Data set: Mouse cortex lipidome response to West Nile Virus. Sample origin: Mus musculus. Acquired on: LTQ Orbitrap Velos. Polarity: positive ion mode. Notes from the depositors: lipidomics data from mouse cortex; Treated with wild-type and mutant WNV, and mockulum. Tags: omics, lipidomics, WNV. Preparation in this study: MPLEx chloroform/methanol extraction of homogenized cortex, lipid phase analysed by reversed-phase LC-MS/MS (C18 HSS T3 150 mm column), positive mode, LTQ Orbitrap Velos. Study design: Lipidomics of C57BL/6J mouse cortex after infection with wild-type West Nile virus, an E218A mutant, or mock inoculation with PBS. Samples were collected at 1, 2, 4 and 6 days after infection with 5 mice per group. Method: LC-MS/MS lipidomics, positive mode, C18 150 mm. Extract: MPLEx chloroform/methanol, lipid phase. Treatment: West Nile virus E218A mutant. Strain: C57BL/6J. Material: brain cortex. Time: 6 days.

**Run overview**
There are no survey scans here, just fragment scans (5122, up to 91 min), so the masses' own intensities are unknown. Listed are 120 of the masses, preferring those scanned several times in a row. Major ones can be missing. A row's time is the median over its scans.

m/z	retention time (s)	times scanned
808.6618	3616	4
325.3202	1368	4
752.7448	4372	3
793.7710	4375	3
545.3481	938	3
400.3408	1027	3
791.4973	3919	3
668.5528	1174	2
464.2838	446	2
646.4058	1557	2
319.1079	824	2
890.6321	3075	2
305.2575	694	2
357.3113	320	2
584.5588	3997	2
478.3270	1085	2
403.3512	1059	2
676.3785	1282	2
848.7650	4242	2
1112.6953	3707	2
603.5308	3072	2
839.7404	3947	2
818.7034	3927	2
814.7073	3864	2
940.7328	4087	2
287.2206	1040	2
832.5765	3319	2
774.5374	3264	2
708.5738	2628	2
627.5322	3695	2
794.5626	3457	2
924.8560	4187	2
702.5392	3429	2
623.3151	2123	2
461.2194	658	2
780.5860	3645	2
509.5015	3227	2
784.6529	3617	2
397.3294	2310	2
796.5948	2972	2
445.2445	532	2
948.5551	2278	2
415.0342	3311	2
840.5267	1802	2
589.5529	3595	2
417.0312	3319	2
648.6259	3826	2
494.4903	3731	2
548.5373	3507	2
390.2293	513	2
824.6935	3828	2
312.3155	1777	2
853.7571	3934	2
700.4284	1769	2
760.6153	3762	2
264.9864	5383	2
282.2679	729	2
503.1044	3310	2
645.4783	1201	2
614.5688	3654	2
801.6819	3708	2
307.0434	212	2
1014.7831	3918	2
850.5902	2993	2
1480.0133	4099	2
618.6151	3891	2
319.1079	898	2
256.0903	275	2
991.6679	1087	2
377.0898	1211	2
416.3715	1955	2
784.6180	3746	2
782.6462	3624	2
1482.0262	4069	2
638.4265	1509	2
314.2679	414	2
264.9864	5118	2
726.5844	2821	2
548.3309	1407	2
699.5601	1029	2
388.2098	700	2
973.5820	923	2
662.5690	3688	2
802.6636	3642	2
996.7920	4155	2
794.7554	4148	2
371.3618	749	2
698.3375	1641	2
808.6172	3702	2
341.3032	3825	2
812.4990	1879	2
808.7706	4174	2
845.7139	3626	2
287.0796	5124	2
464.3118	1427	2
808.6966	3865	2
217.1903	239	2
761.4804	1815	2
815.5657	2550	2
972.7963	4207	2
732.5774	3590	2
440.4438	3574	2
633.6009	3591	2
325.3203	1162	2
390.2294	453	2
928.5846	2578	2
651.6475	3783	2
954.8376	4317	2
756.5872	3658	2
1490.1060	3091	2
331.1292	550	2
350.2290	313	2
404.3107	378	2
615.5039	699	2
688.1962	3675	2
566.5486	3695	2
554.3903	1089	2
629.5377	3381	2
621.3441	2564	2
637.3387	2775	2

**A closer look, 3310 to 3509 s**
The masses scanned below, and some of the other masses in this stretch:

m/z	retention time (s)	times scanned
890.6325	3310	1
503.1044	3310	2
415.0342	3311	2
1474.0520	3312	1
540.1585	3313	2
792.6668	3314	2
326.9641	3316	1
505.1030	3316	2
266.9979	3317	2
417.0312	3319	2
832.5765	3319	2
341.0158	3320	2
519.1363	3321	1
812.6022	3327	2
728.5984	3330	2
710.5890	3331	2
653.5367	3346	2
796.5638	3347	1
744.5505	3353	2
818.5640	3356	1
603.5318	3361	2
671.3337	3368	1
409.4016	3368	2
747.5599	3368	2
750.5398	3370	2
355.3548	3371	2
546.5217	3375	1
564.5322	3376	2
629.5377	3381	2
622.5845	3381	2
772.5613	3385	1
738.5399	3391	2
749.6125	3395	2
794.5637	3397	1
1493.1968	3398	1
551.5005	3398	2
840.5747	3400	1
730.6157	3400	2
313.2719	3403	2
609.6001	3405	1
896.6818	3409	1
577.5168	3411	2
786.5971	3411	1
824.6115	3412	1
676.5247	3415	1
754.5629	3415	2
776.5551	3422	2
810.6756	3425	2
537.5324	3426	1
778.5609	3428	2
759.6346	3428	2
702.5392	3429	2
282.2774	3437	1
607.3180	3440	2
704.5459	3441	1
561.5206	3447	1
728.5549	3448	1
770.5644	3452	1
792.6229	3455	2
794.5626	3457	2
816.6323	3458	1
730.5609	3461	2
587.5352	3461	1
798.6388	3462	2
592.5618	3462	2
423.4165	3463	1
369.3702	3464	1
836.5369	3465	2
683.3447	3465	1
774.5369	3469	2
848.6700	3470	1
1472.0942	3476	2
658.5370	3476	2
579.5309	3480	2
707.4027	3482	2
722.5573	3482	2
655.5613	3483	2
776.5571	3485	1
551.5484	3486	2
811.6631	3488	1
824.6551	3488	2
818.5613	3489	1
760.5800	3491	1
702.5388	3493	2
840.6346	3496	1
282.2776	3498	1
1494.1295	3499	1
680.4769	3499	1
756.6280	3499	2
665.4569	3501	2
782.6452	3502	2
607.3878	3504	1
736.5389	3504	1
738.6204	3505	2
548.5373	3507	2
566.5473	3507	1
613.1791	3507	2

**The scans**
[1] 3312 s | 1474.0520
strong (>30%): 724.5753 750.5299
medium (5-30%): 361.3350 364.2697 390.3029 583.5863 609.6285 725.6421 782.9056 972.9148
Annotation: Ion formula probably C82H152N2NaO14P2+. Another ion of the same compound would help confirm this. Much of the strong signal is not assigned to this ion.

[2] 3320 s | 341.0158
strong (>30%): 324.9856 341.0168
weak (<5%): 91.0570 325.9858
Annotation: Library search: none. Formula candidates: C14H14ClN2O2S2+, score 0.66. If right, neutral C14H13ClN2O2S2, [M+H]+.

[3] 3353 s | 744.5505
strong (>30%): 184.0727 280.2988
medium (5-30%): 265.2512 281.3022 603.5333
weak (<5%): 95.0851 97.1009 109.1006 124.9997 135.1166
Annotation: Composition C41H79NO8P+; not identified further. Confidence 0.98.
Assigned peaks:
- 95.0851: C7H11+
- 184.0727: C5H15NO4P+
- 265.2512: C18H33O+
- 280.2988: C19H38N+
- 603.5333: C39H71O4+

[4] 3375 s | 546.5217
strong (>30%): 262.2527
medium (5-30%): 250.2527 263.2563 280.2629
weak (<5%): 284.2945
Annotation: Composition C36H68NO2+; not identified further. Confidence 1.00.
Assigned peaks:
- 250.2527: C17H32N+
- 262.2527: C18H32N+
- 280.2629: C18H34NO+

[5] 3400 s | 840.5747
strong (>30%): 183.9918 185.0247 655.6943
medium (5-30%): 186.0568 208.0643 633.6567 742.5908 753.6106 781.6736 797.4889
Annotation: Ion formula probably C46H83NO10P+. A better scan would help confirm this. Confidence 0.67.
Assigned peaks:
- 183.9918: C7H5O4P+•

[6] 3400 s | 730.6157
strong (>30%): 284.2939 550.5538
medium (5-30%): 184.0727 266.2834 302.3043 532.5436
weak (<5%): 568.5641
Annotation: Probably HexCer 36:0;O2, C42H83NO8, as [M+H]+. Confidence 0.79.
Assigned peaks:
- 266.2834: C18H36N+
- 284.2939: C18H38NO+
- 302.3043: C18H40NO2+
- 532.5436: C36H70NO+
- 550.5538: C36H72NO2+
- 568.5641: C36H74NO3+

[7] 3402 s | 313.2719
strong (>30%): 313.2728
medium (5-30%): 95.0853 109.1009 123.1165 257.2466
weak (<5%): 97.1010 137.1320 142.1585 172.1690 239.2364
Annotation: Probably MG 16:0, C19H38O4, as [M+H-H2O]+. Confidence 0.73.
Assigned peaks:
- 95.0853: C7H11+
- 97.1010: C7H13+
- 109.1009: C8H13+
- 123.1165: C9H15+
- 137.1320: C10H17+
- 239.2364: C16H31O+
- 257.2466: C16H33O2+
- 313.2728: C19H37O3+ precursor

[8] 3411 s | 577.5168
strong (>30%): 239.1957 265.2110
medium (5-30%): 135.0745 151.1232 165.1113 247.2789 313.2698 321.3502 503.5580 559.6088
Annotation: Ion formula probably C37H69O4+.

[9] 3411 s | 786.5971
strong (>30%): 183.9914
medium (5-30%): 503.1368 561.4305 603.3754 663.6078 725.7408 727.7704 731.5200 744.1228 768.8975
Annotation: Ion formula probably C44H85NO8P+. Confidence 0.57.
Assigned peaks:
- 183.9914: C7H5O4P+•

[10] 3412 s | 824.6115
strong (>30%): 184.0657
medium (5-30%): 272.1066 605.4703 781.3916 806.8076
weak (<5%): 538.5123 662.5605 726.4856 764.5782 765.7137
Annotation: Ion formula probably C47H87NO8P+. A better scan would help confirm this.

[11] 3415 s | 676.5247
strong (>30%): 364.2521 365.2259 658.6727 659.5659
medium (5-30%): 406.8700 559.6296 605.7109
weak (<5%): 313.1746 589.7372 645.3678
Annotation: Ion formula probably C37H75NO7P+.

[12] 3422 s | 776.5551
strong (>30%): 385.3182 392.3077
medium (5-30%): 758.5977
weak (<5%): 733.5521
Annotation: Tentatively the lipid PE 40:5 (C45H80NO8P, [M+H-H2O]+). A better scan would help confirm this. Confidence 0.67.
Assigned peaks:
- 733.5521: C44H78O6P+

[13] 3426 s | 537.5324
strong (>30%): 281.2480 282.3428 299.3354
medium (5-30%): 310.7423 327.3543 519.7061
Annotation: Composition C34H69N2O2+; not identified further. A better scan would help confirm this.

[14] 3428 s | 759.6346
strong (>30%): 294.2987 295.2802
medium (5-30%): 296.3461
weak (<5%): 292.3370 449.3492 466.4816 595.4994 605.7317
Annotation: Composition C43H88N2O6P+; not identified further. A better scan would help confirm this.

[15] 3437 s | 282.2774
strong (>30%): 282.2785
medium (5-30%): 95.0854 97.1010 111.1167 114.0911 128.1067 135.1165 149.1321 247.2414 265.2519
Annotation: Tentatively the lipid FA 18:1 amide (C18H35NO, [M+H]+). Confidence 0.53.
Assigned peaks:
- 95.0854: C7H11+
- 97.1010: C7H13+
- 111.1167: C8H15+
- 114.0911: C6H12NO+
- 128.1067: C7H14NO+
- 135.1165: C10H15+
- 149.1321: C11H17+
- 247.2414: C18H31+
- 265.2519: C18H33O+
- 282.2785: C18H36NO+ precursor

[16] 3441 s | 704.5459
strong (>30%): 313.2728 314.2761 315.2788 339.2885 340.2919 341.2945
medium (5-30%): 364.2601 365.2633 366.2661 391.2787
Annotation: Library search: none. Formula: undetermined.

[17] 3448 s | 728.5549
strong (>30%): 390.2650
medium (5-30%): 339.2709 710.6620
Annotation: Ion formula probably C41H79NO7P+. A better scan would help confirm this.

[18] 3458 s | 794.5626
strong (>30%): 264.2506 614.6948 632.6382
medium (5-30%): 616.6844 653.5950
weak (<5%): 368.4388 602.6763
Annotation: Ion formula probably C45H81NO8P+. A better scan would help confirm this. Much of the strong signal is not assigned to this ion.

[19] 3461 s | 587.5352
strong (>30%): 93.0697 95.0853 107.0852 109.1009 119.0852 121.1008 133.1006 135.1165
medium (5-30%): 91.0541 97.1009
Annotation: Ion formula probably C39H71O3+. Confidence 0.71.
Assigned peaks:
- 91.0541: C7H7+
- 93.0697: C7H9+
- 95.0853: C7H11+
- 97.1009: C7H13+
- 107.0852: C8H11+
- 109.1009: C8H13+
- 119.0852: C9H11+
- 121.1008: C9H13+
- 133.1006: C10H13+
- 135.1165: C10H15+

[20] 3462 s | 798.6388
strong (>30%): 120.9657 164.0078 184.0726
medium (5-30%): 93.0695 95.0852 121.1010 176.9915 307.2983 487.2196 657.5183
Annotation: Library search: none. Formula: undetermined. By mass alone: 121.1010 C9H13+, 95.0852 C7H11+, 93.0695 C7H9+.

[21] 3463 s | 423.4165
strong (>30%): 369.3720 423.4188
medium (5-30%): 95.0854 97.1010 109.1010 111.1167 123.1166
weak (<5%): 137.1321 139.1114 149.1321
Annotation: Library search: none. Formula candidates: C28H55O2+, score 0.55. Under C28H55O2+: fragment formulas: 369.3720 C24H49O2+, 149.1321 C11H17+, 139.1114 C9H15O+, 137.1321 C10H17+, 123.1166 C9H15+, 111.1167 C8H15+, 109.1010 C8H13+, 97.1010 C7H13+, 95.0854 C7H11+.

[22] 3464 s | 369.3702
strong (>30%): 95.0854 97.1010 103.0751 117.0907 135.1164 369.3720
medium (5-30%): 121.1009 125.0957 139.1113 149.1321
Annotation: Ion formula probably C24H49O2+. Confidence 0.89.
Assigned peaks:
- 95.0854: C7H11+
- 97.1010: C7H13+
- 103.0751: C5H11O2+
- 117.0907: C6H13O2+
- 121.1009: C9H13+
- 125.0957: C8H13O+
- 135.1164: C10H15+
- 139.1113: C9H15O+
- 149.1321: C11H17+
- 369.3720: C24H49O2+ precursor

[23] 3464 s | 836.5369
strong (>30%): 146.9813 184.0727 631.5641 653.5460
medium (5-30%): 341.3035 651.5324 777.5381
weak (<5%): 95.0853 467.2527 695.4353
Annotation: Ion formula probably C46H79NO10P+. Confidence 0.56.
Assigned peaks:
- 95.0853: C7H11+
- 184.0727: C5H15NO4P+
- 341.3035: C21H41O3+
- 467.2527: C25H40O6P+
- 631.5641: C41H75O4+
- 653.5460: C43H73O4+

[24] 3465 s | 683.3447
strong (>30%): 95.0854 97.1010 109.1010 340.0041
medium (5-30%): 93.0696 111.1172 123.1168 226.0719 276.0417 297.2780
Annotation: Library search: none. Formula: undetermined. By mass alone: 123.1168 C9H15+, 111.1172 C8H15+, 109.1010 C8H13+, 97.1010 C7H13+, 95.0854 C7H11+, 93.0696 C7H9+.

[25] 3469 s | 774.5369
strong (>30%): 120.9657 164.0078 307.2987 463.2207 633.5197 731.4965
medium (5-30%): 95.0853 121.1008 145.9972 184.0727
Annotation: Ion formula probably C43H78NNaO7P+. A better scan would help confirm this. Confidence 0.71.
Assigned peaks:
- 95.0853: C7H11+
- 121.1008: C9H13+
- 145.9972: C2H6NNaO3P+
- 164.0078: C2H8NNaO4P+
- 307.2987: C21H39O+
- 463.2207: C23H37NaO6P+
- 633.5197: C41H70NaO3+
- 731.4965: C41H73NaO7P+

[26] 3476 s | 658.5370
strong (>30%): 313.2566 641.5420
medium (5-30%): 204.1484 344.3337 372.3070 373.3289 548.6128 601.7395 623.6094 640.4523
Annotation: Composition C41H72NO5+; not identified further. A better scan would help confirm this.

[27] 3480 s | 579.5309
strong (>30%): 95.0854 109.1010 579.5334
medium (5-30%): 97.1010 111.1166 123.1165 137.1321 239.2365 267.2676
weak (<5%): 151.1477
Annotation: Ion formula probably C37H71O4+.
Assigned peaks:
- 95.0854: C7H11+
- 97.1010: C7H13+
- 109.1010: C8H13+
- 111.1166: C8H15+
- 123.1165: C9H15+
- 137.1321: C10H17+
- 151.1477: C11H19+
- 239.2365: C16H31O+
- 267.2676: C18H35O+
- 579.5334: C37H71O4+ precursor

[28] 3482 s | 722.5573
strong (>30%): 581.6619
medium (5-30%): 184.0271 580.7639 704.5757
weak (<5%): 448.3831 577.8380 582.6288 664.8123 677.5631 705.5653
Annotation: Ion formula probably C39H79NO8P+. What was isolated is the M+2 isotope of that ion.

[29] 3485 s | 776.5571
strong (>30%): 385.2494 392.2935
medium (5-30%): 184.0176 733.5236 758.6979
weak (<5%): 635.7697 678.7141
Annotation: Ion formula probably C45H79NO7P+. A better scan would help confirm this. Confidence 0.70.
Assigned peaks:
- 385.2494: C21H38O4P+
- 392.2935: C27H38NO+

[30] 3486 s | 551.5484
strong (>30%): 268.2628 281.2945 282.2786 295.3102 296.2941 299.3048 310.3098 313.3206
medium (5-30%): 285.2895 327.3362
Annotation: [M+H]+ of C35H70N2O2; a weak lead is N-[2-(hexadecanoylamino)ethyl]heptadecanamide, CCCCCCCCCCCCCCCCC(=O)NCCNC(=O)CCCCCCCCCCCCCCC or something close to it. Confidence 0.57. Class: Fatty Acyls.
Assigned peaks:
- 268.2628: C17H34NO+
- 281.2945: C18H37N2+
- 282.2786: C18H36NO+
- 285.2895: C17H37N2O+
- 295.3102: C19H39N2+
- 296.2941: C19H38NO+
- 299.3048: C18H39N2O+
- 310.3098: C20H40NO+
- 313.3206: C19H41N2O+
- 327.3362: C20H43N2O+

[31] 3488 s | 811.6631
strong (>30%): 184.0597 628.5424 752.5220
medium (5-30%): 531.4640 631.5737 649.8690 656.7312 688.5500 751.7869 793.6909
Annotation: Ion formula probably C47H92N2O6P+. A better scan would help confirm this.

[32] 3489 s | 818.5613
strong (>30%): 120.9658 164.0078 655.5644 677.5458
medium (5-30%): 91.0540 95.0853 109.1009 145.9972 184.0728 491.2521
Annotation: Composition C45H82NNaO8P+; not identified further. Confidence 0.97.
Assigned peaks:
- 91.0540: C7H7+
- 95.0853: C7H11+
- 109.1009: C8H13+
- 145.9972: C2H6NNaO3P+
- 164.0078: C2H8NNaO4P+
- 491.2521: C25H41NaO6P+
- 677.5458: C43H74NaO4+

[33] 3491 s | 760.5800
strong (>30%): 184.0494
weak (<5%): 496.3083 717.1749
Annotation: Ion formula probably C42H83NO8P+. Confidence 0.55.

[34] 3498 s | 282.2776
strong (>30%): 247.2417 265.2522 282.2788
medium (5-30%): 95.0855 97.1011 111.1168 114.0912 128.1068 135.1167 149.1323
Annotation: Tentatively the lipid FA 18:1 amide (C18H35NO, [M+H]+). Confidence 0.50.
Assigned peaks:
- 95.0855: C7H11+
- 97.1011: C7H13+
- 111.1168: C8H15+
- 114.0912: C6H12NO+
- 128.1068: C7H14NO+
- 135.1167: C10H15+
- 149.1323: C11H17+
- 247.2417: C18H31+
- 265.2522: C18H33O+
- 282.2788: C18H36NO+ precursor

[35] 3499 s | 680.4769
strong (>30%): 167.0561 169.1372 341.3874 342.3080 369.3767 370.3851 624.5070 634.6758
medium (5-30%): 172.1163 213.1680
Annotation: Ion formula probably C42H67NO4P+. Another ion of the same compound would help confirm this.

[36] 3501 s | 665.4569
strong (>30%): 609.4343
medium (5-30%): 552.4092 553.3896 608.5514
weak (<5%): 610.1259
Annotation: Ion formula probably C42H64O4P+. What was isolated is the M+2 isotope of that ion.

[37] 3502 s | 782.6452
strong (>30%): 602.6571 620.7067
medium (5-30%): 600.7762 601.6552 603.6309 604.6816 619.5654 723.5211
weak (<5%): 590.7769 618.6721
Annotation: Probably HexCer 40:2;O2, C46H87NO8, as [M+H]+. A better scan would help confirm this. Confidence 0.83.
Assigned peaks:
- 602.6571: C42H84N+
- 619.5654: C40H75O4+

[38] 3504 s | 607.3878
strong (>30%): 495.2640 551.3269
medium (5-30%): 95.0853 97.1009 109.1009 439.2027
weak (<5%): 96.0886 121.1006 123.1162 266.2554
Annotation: C38H56O4P+; most likely C38H55O4P as [M+H]+. No structure assigned. Confidence 0.81.
Ranked candidates for C38H55O4P [M+H]+:
- 0.15 CC(C)(C)c1ccc(OP(=O)(Oc2ccc(C(C)(C)C)cc2C(C)(C)C)Oc2ccc(C(C)(C)C)cc2C(C)(C)C)cc1 (in silico)
- 0.06 (2-tert-butylphenyl) bis(2,4-ditert-butylphenyl) phosphate, CC(C)(C)c1ccc(OP(=O)(Oc2ccccc2C(C)(C)C)Oc2ccc(C(C)(C)C)cc2C(C)(C)C)c(C(C)(C)C)c1
- 0.79 none of these
Assigned peaks:
- 95.0853: C7H11+
- 97.1009: C7H13+
- 109.1009: C8H13+
- 121.1006: C9H13+
- 123.1162: C9H15+
- 439.2027: C26H32O4P+
- 495.2640: C30H40O4P+
- 551.3269: C34H48O4P+

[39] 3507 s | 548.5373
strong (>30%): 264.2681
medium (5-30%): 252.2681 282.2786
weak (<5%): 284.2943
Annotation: C36H70NO2+; most likely C36H71NO3 as [M+H-H2O]+. No structure assigned. Confidence 0.99.
Assigned peaks:
- 252.2681: C17H34N+
- 264.2681: C18H34N+
- 282.2786: C18H36NO+

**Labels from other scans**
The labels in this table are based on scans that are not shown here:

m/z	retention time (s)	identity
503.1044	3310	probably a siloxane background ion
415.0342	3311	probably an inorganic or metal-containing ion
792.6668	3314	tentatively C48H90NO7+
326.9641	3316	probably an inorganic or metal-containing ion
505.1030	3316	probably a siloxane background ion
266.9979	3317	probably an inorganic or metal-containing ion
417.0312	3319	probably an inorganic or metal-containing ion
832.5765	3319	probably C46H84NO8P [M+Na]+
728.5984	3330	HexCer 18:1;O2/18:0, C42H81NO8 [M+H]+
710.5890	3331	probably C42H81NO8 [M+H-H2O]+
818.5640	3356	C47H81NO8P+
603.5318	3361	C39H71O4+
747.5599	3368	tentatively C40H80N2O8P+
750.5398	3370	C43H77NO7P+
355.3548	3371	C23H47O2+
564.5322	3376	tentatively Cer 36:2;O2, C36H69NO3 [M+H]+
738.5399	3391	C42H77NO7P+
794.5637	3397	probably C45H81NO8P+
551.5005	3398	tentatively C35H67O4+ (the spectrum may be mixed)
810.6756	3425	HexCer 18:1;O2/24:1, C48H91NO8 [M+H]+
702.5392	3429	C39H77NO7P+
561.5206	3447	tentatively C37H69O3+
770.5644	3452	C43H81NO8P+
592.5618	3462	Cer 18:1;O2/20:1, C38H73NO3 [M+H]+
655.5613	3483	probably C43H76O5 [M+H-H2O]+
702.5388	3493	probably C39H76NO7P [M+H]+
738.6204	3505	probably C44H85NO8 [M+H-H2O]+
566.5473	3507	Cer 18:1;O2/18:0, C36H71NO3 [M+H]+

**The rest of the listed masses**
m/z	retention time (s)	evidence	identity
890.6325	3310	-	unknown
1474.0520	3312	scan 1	tentatively C82H152N2NaO14P2+ (the spectrum may be mixed)
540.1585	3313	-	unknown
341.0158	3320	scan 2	unknown
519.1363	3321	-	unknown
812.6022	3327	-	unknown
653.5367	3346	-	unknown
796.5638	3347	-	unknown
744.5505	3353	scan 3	C41H79NO8P+
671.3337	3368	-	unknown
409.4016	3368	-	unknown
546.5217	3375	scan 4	C36H68NO2+
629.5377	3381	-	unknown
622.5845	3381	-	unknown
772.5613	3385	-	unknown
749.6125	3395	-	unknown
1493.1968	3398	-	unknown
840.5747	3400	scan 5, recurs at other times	tentatively C46H83NO10P+ (perhaps background, or a peak's tail)
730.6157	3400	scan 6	likely HexCer 36:0;O2, C42H83NO8 [M+H]+
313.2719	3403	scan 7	likely MG 16:0, C19H38O4 [M+H-H2O]+
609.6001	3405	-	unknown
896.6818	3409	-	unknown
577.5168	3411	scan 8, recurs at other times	tentatively C37H69O4+ (perhaps background, or a peak's tail)
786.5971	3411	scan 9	tentatively C44H85NO8P+
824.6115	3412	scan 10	tentatively C47H87NO8P+
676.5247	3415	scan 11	tentatively C37H75NO7P+
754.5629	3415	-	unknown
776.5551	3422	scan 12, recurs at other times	tentatively PE 40:5, C45H80NO8P [M+H-H2O]+ (perhaps background, or a peak's tail)
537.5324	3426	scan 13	probably C34H69N2O2+
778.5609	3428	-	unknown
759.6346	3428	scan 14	probably C43H88N2O6P+
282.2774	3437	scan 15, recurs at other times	tentatively FA 18:1 amide, C18H35NO [M+H]+, usually a lab contaminant (perhaps background, or a peak's tail)
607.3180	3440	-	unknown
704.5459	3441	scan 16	unknown
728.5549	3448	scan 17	tentatively C41H79NO7P+
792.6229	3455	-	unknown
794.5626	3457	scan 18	tentatively C45H81NO8P+ (the spectrum may be mixed)
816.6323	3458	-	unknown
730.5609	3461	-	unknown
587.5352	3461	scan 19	tentatively C39H71O3+
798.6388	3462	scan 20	unknown
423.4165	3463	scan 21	unknown
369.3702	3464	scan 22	tentatively C24H49O2+
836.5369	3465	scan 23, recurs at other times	tentatively C46H79NO10P+ (perhaps background, or a peak's tail)
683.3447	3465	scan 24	unknown
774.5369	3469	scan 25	tentatively C43H78NNaO7P+
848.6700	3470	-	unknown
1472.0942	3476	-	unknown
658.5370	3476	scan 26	probably C41H72NO5+
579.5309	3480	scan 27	tentatively C37H71O4+
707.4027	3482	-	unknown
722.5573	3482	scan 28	perhaps an isotope peak of C39H79NO8P+
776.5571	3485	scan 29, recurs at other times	tentatively C45H79NO7P+ (perhaps background, or a peak's tail)
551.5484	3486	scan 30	tentatively N-[2-(hexadecanoylamino)ethyl]heptadecanamide or an isomer, C35H70N2O2 [M+H]+, usually a lab contaminant
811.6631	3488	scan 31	tentatively C47H92N2O6P+
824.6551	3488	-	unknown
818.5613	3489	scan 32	C45H82NNaO8P+
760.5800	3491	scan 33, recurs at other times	tentatively C42H83NO8P+ (perhaps background, or a peak's tail)
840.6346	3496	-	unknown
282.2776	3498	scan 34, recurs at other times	tentatively FA 18:1 amide, C18H35NO [M+H]+, usually a lab contaminant (perhaps background, or a peak's tail)
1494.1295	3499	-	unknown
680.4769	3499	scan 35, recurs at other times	tentatively C42H67NO4P+ (perhaps background, or a peak's tail)
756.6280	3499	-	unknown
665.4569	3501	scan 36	perhaps an isotope peak of C42H64O4P+
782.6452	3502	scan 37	likely HexCer 40:2;O2, C46H87NO8 [M+H]+
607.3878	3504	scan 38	probably C38H55O4P [M+H]+
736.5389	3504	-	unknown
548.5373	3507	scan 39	probably C36H71NO3 [M+H-H2O]+
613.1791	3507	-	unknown